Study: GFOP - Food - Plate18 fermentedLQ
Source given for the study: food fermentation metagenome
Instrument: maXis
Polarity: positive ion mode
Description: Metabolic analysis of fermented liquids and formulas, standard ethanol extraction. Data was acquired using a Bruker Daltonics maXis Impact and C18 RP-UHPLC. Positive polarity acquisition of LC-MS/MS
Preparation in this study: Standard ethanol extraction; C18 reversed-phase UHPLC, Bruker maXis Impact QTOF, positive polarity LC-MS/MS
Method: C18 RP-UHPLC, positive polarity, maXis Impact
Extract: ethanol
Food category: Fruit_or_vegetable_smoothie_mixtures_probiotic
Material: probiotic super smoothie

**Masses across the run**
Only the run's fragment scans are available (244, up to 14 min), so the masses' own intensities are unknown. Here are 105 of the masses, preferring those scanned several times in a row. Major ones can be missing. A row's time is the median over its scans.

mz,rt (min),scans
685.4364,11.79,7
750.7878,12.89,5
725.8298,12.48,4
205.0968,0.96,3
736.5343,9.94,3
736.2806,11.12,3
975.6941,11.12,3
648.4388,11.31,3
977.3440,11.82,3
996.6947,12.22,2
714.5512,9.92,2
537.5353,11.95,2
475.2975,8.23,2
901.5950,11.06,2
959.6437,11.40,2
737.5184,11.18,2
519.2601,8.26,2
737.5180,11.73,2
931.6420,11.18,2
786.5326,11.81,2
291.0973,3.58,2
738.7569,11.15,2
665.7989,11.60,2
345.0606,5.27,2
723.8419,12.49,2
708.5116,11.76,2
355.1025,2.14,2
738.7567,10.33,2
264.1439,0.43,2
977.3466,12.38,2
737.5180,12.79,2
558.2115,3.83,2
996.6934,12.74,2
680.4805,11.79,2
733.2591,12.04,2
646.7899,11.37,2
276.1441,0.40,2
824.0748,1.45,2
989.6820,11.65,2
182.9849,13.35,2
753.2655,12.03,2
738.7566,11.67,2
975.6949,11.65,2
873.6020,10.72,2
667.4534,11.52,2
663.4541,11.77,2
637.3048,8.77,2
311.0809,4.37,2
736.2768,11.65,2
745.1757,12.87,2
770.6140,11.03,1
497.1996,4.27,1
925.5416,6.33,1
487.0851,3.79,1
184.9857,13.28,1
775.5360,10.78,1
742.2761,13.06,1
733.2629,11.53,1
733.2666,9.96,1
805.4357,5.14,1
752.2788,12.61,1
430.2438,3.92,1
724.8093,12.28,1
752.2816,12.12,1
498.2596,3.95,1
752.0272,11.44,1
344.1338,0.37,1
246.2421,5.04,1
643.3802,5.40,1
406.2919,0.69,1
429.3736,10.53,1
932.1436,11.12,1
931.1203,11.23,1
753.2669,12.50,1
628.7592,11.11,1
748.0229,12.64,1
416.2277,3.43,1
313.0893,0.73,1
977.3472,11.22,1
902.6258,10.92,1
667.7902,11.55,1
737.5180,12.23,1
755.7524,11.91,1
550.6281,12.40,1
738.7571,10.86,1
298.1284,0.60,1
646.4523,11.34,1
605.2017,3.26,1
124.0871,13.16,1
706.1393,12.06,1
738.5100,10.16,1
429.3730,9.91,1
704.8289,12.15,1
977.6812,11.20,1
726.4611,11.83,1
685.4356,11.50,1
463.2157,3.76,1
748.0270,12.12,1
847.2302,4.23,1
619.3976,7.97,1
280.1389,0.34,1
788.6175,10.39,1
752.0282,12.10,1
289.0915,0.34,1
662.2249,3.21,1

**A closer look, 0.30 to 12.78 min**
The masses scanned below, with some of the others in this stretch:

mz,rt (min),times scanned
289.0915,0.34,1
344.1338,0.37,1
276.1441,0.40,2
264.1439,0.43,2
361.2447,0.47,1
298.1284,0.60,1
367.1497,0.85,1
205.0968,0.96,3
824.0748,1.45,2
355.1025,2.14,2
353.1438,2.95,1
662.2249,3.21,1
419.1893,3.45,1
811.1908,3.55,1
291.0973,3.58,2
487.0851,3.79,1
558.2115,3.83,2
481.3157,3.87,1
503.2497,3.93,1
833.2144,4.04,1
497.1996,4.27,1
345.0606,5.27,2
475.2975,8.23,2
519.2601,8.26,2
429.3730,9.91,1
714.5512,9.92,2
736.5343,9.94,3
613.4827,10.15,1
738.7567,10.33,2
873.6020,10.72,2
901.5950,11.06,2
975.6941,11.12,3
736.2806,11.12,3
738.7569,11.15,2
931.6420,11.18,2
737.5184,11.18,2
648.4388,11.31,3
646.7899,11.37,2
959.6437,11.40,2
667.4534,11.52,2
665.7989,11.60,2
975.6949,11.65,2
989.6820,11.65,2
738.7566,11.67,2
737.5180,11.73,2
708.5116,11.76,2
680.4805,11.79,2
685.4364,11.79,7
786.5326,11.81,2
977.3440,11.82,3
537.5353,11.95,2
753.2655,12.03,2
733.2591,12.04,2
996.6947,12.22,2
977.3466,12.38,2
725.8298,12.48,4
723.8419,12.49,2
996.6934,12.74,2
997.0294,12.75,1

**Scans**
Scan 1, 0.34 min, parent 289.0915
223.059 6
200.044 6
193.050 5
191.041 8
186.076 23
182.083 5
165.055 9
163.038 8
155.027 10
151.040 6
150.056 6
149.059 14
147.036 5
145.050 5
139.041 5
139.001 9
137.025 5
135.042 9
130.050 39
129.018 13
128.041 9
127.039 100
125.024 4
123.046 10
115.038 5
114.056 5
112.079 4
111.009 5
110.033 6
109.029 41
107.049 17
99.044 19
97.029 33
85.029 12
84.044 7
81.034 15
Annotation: Best ion formula, uncertain: C12H17O8+. Another ion of the same compound would help confirm this. Confidence 0.63.
Peak assignments:
- 193.050 = C10H9O4+
- 165.055 = C9H9O3+ (C3H8O5 lost)
- 163.038 = C9H7O3+
- 151.040 = C8H7O3+ (C4H10O5 lost)
- 149.059 = C9H9O2+ (C3H8O6 lost)
- 145.050 = C6H9O4+ (C6H8O4 lost)
- 129.018 = C5H5O4+ (C7H12O4 lost)
- 127.039 = C6H7O3+ (C6H10O5 lost)
- 125.024 = C6H5O3+ (C6H12O5 lost)
- 109.029 = C6H5O2+ (C6H12O6 lost)
- 107.049 = C7H7O+ (C5H10O7 lost)
- 99.044 = C5H7O2+ (C7H10O6 lost)
- 97.029 = C5H5O2+ (C7H12O6 lost)
- 85.029 = C4H5O2+
- 81.034 = C5H5O+

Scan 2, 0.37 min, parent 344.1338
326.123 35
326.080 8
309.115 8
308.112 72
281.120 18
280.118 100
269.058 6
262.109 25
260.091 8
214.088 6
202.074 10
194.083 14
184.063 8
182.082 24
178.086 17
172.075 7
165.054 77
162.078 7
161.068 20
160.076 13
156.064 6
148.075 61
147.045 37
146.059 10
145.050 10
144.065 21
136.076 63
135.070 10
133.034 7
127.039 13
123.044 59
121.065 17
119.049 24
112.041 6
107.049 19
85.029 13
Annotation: Likely N-Fructosyl tyrosine, O=C(O)C(Cc1ccc(O)cc1)NCC1(O)OC(CO)C(O)C1O or a close isomer (C15H21NO8, [M+H]+). Confidence 0.80.
Candidates for C15H21NO8 [M+H]+, with the chance of each:
- N-(1-deoxy-fructopyranos-1-yl)-tyrosine betaine, O=C(O)C(Cc1ccc(O)cc1)NCC1(O)OCC(O)C(O)C1O: 0.16
- N-Fructosyl tyrosine, O=C(O)C(Cc1ccc(O)cc1)NCC1(O)OC(CO)C(O)C1O: 0.16
- O=C(O)C(Cc1ccc(O)cc1)NCC(=O)C(O)C(O)C(O)CO: 0.04
- something else: 0.64
Peak assignments:
- 326.123 = C15H20NO7+ (H2O lost)
- 308.112 = C15H18NO6+ (2 H2O lost)
- 280.118 = C14H18NO5+ (CH2O2 + H2O lost)
- 178.086 = C10H12NO2+ (C5H10O6 lost)
- 165.054 = C9H9O3+ (C6H13NO5 lost)
- 160.076 = C10H10NO+ (C5H12O7 lost)
- 148.075 = C9H10NO+ (C6H12O7 lost)
- 147.045 = C9H7O2+ (C6H15NO6 lost)
- 145.050 = C6H9O4+ (C9H13NO4 lost)
- 144.065 = C6H10NO3+
- 136.076 = C8H10NO+
- 127.039 = C6H7O3+
- 123.044 = C7H7O2+
- 121.065 = C8H9O+
- 119.049 = C8H7O+
- 107.049 = C7H7O+
- 85.029 = C4H5O2+

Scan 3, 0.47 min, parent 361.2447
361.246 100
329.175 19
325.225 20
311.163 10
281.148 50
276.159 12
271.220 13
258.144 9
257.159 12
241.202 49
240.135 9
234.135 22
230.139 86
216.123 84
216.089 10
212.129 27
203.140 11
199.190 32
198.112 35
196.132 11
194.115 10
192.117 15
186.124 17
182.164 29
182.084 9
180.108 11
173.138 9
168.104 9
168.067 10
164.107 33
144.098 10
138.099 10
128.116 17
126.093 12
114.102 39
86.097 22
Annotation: Precursor loses 2 H2O to 325.225. Small ions: 164.107 C10H14NO+, 86.097 C5H12N+. Possible markers: 86.097 (leucine or isoleucine immonium). No confident formula. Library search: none.

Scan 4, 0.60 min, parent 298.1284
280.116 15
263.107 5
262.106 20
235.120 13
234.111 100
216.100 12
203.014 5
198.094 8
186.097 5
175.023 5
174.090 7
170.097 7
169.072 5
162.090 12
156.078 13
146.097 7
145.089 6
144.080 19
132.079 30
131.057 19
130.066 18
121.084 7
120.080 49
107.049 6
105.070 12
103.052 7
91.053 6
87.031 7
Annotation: Best ion formula, uncertain: C14H20NO6+. This spectrum alone may not be enough to confirm it.

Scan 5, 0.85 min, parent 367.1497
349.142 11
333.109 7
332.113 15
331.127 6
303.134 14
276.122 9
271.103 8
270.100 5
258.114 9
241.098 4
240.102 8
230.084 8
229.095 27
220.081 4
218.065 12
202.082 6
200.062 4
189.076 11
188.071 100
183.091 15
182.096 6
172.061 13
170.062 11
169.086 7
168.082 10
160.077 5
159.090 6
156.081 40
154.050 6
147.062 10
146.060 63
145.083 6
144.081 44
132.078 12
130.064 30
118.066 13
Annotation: Likely 1-beta-D-Glucopyranosyl-L-tryptophan, NC(Cc1cn(C2OC(CO)C(O)C(O)C2O)c2ccccc12)C(=O)O (C17H22N2O7, [M+H]+). Confidence 0.71. Likely class: Nucleoside and nucleotide analogues.
Candidates for C17H22N2O7 [M+H]+, with the chance of each:
- 1-beta-D-Glucopyranosyl-L-tryptophan, NC(Cc1cn(C2OC(CO)C(O)C(O)C2O)c2ccccc12)C(=O)O: 0.71
- Tryptophan 2-C-mannoside, NC(Cc1c(C2OC(CO)C(O)C(O)C2O)[nH]c2ccccc12)C(=O)O: 0.09
- something else: 0.20
Peak assignments:
- 333.109 = C16H17N2O6+
- 332.113 = C17H18NO6+ (H2O + NH3 lost)
- 303.134 = C16H19N2O4+ (CH2O2 + H2O lost)
- 240.102 = C15H14NO2+
- 229.095 = C10H15NO5+•
- 220.081 = C8H14NO6+ (C9H9NO lost)
- 218.065 = C8H12NO6+ (C9H11NO lost)
- 188.071 = C11H10NO2+ (C6H13NO5 lost)
- 172.061 = C7H10NO4+ (C10H13NO3 lost)
- 169.086 = C9H13O3+ (C8H10N2O4 lost)
- 168.082 = C12H10N+ (C5H13NO7 lost)
- 156.081 = C11H10N+
- 154.050 = C7H8NO3+
- 146.060 = C9H8NO+
- 144.081 = C10H10N+

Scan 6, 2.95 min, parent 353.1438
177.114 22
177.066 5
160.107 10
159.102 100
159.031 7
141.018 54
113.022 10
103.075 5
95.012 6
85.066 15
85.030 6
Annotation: Small ions: 159.102 C8H15O3+, 141.018 C6H5O4+. No confident formula. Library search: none.

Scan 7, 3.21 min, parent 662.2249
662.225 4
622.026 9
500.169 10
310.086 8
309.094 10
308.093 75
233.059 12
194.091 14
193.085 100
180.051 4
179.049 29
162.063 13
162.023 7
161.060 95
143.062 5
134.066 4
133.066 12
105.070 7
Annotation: Likely formula C27H39N3O14S ([M+H]+, ion C27H40N3O14S+). Confidence 0.83.
Candidates for C27H39N3O14S [M+H]+, with the chance of each:
- COc1cc(C=CCSCC(NC(=O)CCC(N)C(=O)O)C(=O)NCC(=O)O)cc(OC)c1OC1OC(CO)C(O)C(O)C1O (in silico): 0.21
- something else: 0.79
Peak assignments:
- 662.225 = precursor
- 500.169 = C21H30N3O9S+ (C6H10O5 lost)
- 193.085 = C9H11N3O2+•
- 161.060 = C10H9O2+
- 133.066 = C9H9O+
- 105.070 = C8H9+

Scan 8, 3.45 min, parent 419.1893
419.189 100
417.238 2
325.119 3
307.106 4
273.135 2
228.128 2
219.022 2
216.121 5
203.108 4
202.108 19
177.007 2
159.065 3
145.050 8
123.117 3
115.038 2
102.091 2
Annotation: Small ions: 145.050 C6H9O4+, 123.117 C9H15+, 102.091 C5H12NO+. No confident formula. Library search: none.

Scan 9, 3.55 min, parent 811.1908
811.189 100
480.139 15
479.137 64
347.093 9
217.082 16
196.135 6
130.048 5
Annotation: Best ion formula, uncertain: C33H40NaO22+. Confidence 0.72. Likely class: Flavonoids.
Peak assignments:
- 811.189 = precursor
- 479.137 = C17H28NaO14+

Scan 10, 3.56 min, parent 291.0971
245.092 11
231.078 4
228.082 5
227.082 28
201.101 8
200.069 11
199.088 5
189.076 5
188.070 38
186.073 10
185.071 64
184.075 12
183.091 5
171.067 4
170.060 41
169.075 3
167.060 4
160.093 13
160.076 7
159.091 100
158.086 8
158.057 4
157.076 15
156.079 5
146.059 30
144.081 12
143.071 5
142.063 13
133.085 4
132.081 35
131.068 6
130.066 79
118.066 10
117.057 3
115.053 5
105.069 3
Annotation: [M+H]+ of C14H14N2O5; best candidate, uncertain: Malonyltryptophan, O=C(O)CC(=O)NC(Cc1c[nH]c2ccccc12)C(=O)O. Confidence 0.67. Likely class: Carboxylic acids and derivatives.
Candidates for C14H14N2O5 [M+H]+, with the chance of each:
- Malonyltryptophan, O=C(O)CC(=O)NC(Cc1c[nH]c2ccccc12)C(=O)O: 0.67
- something else: 0.33
Peak assignments:
- 245.092 = C13H13N2O3+ (CH2O2 lost)
- 227.082 = C13H11N2O2+ (CH2O2 + H2O lost)
- 188.070 = C11H10NO2+ (C3H5NO3 lost)
- 185.071 = C11H9N2O+ (C3H6O4 lost)
- 184.075 = C12H10NO+ (C2H5NO4 lost)
- 170.060 = C11H8NO+ (C3H7NO4 lost)
- 160.076 = C10H10NO+ (C4H5NO4 lost)
- 159.091 = C10H11N2+ (C4H4O5 lost)
- 157.076 = C10H9N2+ (C4H6O5 lost)
- 144.081 = C10H10N+ (C4H5NO5 lost)
- 143.071 = C7H11O3+ (C7H4N2O2 lost)
- 132.081 = C9H10N+ (C5H5NO5 lost)
- 130.066 = C9H8N+ (C5H7NO5 lost)
- 118.066 = C8H8N+ (C6H7NO5 lost)

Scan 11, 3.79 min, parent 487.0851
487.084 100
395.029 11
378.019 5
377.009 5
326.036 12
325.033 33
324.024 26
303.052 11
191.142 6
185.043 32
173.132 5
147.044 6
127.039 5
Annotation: Likely Hyperoside, O=c1c(OC2OC(CO)C(O)C(O)C2O)c(-c2ccc(O)c(O)c2)oc2cc(O)cc(O)c12 or a close isomer (C21H20O12, [M+Na]+). Confidence 0.89. Likely class: Flavonoids.
Candidates for C21H20O12 [M+Na]+, with the chance of each:
- Hyperoside, O=c1c(OC2OC(CO)C(O)C(O)C2O)c(-c2ccc(O)c(O)c2)oc2cc(O)cc(O)c12: 0.38
- Spiraeoside, O=c1c(O)c(-c2ccc(OC3OC(CO)C(O)C(O)C3O)c(O)c2)oc2cc(O)cc(O)c12: 0.04
- something else: 0.58
Peak assignments:
- 487.084 = precursor
- 378.019 = C14H11NaO11+•
- 325.033 = C15H10NaO7+ (C6H10O5 lost)
- 324.024 = C15H9NaO7+•
- 185.043 = C6H10NaO5+
- 173.132 = C13H17+
- 147.044 = C9H7O2+
- 127.039 = C6H7O3+

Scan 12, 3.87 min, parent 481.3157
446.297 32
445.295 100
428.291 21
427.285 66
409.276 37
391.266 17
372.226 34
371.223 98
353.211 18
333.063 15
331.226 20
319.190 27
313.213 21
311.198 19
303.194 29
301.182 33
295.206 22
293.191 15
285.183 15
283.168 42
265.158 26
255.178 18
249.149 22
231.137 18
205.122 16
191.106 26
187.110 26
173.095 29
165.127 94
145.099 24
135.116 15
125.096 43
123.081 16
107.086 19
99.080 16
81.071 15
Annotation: Likely Ecdysterone, CC(C)(O)CCC(O)C(C)(O)C1CCC2(O)C3=CC(=O)C4CC(O)C(O)CC4(C)C3CCC12C or a close isomer (C27H44O7, [M+H]+).

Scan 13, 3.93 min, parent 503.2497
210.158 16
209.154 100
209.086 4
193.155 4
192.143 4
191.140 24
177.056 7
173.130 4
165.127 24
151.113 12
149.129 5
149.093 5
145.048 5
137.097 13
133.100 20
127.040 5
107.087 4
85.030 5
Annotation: No confident formula. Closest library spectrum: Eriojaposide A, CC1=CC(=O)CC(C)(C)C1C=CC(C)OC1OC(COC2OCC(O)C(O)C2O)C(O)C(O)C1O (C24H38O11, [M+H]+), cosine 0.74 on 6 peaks; too weak to name it.

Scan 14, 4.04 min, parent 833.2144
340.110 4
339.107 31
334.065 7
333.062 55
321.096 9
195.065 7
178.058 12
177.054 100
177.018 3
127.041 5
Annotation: Tentatively COc1cc(C=CC(=O)OC2C(OCC3OC(Oc4c(-c5ccc(O)c(O)c5)oc5cc(O)c(OC)c(O)c5c4=O)C(O)C(O)C3O)OC(CO)C(O)C2O)ccc1O or a related isomer (C38H40O21, [M+H]+). Confidence 0.53. Likely class: Flavonoids.
Candidates for C38H40O21 [M+H]+, with the chance of each:
- COc1cc(C=CC(=O)OC2C(OCC3OC(Oc4c(-c5ccc(O)c(O)c5)oc5cc(O)c(OC)c(O)c5c4=O)C(O)C(O)C3O)OC(CO)C(O)C2O)ccc1O: 0.15
- COc1cc(C=CC(=O)OC2C(OC3C(Oc4c(-c5ccc(O)c(O)c5)oc5cc(O)c(OC)c(O)c5c4=O)OC(CO)C(O)C3O)OC(CO)C(O)C2O)ccc1O (in silico): 0.04
- something else: 0.81
Peak assignments:
- 339.107 = C16H19O8+
- 321.096 = C16H17O7+
- 195.065 = C10H11O4+
- 177.054 = C10H9O3+

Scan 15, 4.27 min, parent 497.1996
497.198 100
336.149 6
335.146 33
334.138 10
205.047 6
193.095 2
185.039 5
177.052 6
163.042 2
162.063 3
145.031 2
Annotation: Likely formula C22H34O11 ([M+Na]+, ion C22H34NaO11+). Confidence 0.77.
Peak assignments:
- 497.198 = precursor
- 335.146 = C16H24NaO6+ (C6H10O5 lost)
- 334.138 = C16H23NaO6+•
- 205.047 = C9H10NaO4+
- 177.052 = C8H10NaO3+

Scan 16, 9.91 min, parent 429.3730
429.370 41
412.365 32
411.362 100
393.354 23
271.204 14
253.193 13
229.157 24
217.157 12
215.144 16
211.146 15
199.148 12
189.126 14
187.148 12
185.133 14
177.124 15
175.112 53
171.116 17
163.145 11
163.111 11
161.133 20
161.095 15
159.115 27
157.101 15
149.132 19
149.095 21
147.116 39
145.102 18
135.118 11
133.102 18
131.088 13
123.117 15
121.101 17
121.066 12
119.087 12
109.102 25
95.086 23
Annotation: Likely formula C29H48O2 ([M+H]+, ion C29H49O2+). Confidence 0.78.
Candidates for C29H48O2 [M+H]+, with the chance of each:
- CCC(CCC(C)C1CCC2C3C(=O)C=C4CC(O)CCC4(C)C3CCC12C)C(C)C: 0.12
- CCC(CCC(C)C1CCC2C3C(C=O)=C4CC(O)CCC4(C)C3CCC12C)C(C)C: 0.08
- Stigmastane-3,6-dione, CCC(CCC(C)C1CCC2C3CC(=O)C4CC(=O)CCC4(C)C3CCC12C)C(C)C: 0.04
- something else: 0.76
Peak assignments:
- 429.370 = precursor
- 411.362 = C29H47O+ (H2O lost)
- 215.144 = C15H19O+
- 199.148 = C15H19+
- 187.148 = C14H19+
- 185.133 = C14H17+
- 175.112 = C12H15O+
- 171.116 = C13H15+
- 163.111 = C11H15O+
- 161.133 = C12H17+
- 157.101 = C12H13+
- 149.132 = C11H17+
- 147.116 = C11H15+
- 145.102 = C11H13+
- 133.102 = C10H13+
- 123.117 = C9H15+
- 121.101 = C9H13+
- 121.066 = C8H9O+
- 109.102 = C8H13+
- 95.086 = C7H11+

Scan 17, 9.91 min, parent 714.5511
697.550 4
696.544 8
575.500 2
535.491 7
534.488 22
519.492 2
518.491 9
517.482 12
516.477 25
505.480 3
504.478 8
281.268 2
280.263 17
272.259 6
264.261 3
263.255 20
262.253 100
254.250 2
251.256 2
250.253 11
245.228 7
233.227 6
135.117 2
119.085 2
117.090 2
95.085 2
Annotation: Tentatively the lipid HexCer 34:2;O3 (C40H75NO9, [M+H]+). Confidence 0.53.
Peak assignments:
- 534.488 = C34H64NO3+ (C6H12O6 lost)
- 516.477 = C34H62NO2+ (C6H14O7 lost)
- 504.478 = C33H62NO2+
- 280.263 = C18H34NO+
- 272.259 = C16H34NO2+
- 262.253 = C18H32N+
- 250.253 = C17H32N+
- 233.227 = C17H29+

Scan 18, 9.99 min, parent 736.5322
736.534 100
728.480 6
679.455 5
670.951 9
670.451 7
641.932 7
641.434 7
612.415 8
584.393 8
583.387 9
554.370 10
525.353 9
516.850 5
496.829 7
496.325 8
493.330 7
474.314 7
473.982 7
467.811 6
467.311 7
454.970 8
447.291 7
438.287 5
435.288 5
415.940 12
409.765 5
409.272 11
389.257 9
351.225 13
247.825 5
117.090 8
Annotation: Elutes with scan 17, and the two masses fit one molecule, C40H75NO9, as [M+H]+ there and [M+Na]+ here. So this ion is probably C40H75NNaO9+.

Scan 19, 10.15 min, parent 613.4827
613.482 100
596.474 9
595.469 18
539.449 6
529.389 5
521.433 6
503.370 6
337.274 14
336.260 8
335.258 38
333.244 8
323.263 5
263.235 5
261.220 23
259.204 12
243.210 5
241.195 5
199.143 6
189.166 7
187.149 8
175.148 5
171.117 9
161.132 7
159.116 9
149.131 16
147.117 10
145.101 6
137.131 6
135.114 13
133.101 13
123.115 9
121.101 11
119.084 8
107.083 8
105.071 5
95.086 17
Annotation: Best ion formula, uncertain: C39H65O5+. This spectrum alone may not be enough to confirm it.

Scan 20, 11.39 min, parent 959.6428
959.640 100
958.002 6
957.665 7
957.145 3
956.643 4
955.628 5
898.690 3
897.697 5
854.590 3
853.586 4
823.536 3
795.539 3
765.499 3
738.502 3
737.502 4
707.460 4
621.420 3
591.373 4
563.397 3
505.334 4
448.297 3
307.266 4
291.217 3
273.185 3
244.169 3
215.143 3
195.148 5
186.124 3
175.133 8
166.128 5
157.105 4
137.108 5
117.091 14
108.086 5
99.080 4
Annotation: Small ions: 117.091 C6H13O2+, 99.080 C6H11O+. No confident formula. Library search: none.

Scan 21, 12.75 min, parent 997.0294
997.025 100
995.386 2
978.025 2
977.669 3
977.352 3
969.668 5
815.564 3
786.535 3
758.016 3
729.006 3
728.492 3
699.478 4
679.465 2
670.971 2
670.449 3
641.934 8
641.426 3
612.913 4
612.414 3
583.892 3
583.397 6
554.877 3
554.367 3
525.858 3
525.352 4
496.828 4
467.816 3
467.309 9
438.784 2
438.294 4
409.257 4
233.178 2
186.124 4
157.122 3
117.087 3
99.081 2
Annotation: Small ions: 157.122 C9H17O2+, 99.081 C6H11O+. No confident formula. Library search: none.

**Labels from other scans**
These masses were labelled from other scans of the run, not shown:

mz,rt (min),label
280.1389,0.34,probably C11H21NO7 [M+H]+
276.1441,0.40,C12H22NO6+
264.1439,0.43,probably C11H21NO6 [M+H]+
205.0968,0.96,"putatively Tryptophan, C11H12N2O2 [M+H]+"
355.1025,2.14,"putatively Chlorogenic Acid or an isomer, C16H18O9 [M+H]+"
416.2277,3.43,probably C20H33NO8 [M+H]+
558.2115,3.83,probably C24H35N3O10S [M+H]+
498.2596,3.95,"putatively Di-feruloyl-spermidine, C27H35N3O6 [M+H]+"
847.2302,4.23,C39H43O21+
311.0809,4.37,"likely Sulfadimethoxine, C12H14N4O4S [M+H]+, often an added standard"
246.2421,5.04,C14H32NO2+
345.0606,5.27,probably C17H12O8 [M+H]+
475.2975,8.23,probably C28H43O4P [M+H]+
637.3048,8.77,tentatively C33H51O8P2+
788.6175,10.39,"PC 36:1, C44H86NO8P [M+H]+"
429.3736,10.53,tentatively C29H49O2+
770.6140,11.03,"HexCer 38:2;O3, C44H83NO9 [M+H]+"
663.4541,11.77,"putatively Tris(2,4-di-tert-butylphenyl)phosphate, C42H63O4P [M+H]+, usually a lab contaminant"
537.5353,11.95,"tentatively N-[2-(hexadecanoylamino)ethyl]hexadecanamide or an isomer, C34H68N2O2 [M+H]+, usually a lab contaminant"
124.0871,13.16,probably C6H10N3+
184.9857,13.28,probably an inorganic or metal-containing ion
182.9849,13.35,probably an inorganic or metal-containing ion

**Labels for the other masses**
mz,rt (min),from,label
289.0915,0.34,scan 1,tentatively C12H17O8+
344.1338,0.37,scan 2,"likely N-Fructosyl tyrosine or an isomer, C15H21NO8 [M+H]+"
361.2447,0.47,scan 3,unassigned
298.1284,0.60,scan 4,tentatively C14H20NO6+
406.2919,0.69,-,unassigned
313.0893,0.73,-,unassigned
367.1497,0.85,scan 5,"likely 1-beta-D-Glucopyranosyl-L-tryptophan, C17H22N2O7 [M+H]+"
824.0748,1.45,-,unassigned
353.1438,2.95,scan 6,unassigned
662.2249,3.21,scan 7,probably C27H39N3O14S [M+H]+
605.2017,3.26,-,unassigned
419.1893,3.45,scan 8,unassigned
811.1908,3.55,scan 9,tentatively C33H40NaO22+
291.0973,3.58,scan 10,"tentatively Malonyltryptophan, C14H14N2O5 [M+H]+"
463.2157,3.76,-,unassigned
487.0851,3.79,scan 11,"likely Hyperoside or an isomer, C21H20O12 [M+Na]+"
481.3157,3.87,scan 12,"likely Ecdysterone or an isomer, C27H44O7 [M+H]+"
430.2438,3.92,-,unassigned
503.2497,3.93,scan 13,unassigned
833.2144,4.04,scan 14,"tentatively COc1cc(C=CC(=O)OC2C(OCC3OC(Oc4c(-c5ccc(O)c(O)c5)oc5cc(O)c(OC)c(O)c5c4=O)C(O)C(O)C3O)OC(CO)C(O)C2O)ccc1O or an isomer, C38H40O21 [M+H]+"
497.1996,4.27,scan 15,probably C22H34O11 [M+Na]+
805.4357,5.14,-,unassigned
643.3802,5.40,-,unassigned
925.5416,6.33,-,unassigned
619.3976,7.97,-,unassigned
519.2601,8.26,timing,probably [M+2Na-H]+ of the molecule that gives 475.2975 (C28H43O4P)
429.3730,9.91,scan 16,probably C29H48O2 [M+H]+
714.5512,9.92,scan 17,"tentatively HexCer 34:2;O3, C40H75NO9 [M+H]+"
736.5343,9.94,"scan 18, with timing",probably [M+Na]+ of the molecule that gives 714.5512 (tentatively HexCer 34:2;O3)
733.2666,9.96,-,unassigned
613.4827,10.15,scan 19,tentatively C39H65O5+
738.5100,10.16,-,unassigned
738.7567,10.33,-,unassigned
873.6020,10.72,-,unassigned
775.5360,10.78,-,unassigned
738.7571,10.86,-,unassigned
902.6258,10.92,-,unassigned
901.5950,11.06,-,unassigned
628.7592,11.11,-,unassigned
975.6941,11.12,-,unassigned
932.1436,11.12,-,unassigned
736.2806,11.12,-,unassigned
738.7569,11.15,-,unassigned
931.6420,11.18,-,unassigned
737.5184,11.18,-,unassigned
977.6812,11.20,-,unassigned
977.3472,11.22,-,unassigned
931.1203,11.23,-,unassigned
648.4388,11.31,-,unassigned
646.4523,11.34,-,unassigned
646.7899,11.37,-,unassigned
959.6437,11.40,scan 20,unassigned
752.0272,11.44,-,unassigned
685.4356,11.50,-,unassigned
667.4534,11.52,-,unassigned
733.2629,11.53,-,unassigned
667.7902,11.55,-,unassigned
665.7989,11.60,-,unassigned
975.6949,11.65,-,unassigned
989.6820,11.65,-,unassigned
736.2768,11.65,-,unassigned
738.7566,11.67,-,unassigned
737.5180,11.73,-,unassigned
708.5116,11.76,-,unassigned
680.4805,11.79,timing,"probably [M+NH4]+ of the molecule that gives 663.4541 (putatively Tris(2,4-di-tert-butylphenyl)phosphate), usually a lab contaminant"
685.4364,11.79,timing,"probably [M+Na]+ of the molecule that gives 663.4541 (putatively Tris(2,4-di-tert-butylphenyl)phosphate), usually a lab contaminant"
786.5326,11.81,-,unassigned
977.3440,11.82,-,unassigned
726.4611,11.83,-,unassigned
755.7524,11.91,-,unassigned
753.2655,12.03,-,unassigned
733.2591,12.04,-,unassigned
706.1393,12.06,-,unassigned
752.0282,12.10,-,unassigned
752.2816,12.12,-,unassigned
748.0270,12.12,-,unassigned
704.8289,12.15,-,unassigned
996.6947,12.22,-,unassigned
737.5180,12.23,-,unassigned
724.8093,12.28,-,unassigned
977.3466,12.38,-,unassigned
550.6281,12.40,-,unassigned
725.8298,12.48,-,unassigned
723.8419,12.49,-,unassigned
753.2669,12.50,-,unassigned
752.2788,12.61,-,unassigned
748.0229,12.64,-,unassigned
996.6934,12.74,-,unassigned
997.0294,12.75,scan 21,unassigned
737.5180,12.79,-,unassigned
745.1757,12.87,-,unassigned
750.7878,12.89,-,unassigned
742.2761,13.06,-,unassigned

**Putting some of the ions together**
- At 8.23 min, 2 masses probably come from one molecule, C28H43O4P: 475.2975 [M+H]+ and 519.2601 [M+2Na-H]+.
- At 9.92 min, 2 masses probably come from one molecule, tentatively HexCer 34:2;O3 (C40H75NO9): 714.5512 [M+H]+ and 736.5343 [M+Na]+.
- At 11.77 min, 3 masses probably come from one molecule, putatively Tris(2,4-di-tert-butylphenyl)phosphate (C42H63O4P), usually a lab contaminant: 663.4541 [M+H]+, 685.4364 [M+Na]+ and 680.4805 [M+NH4]+.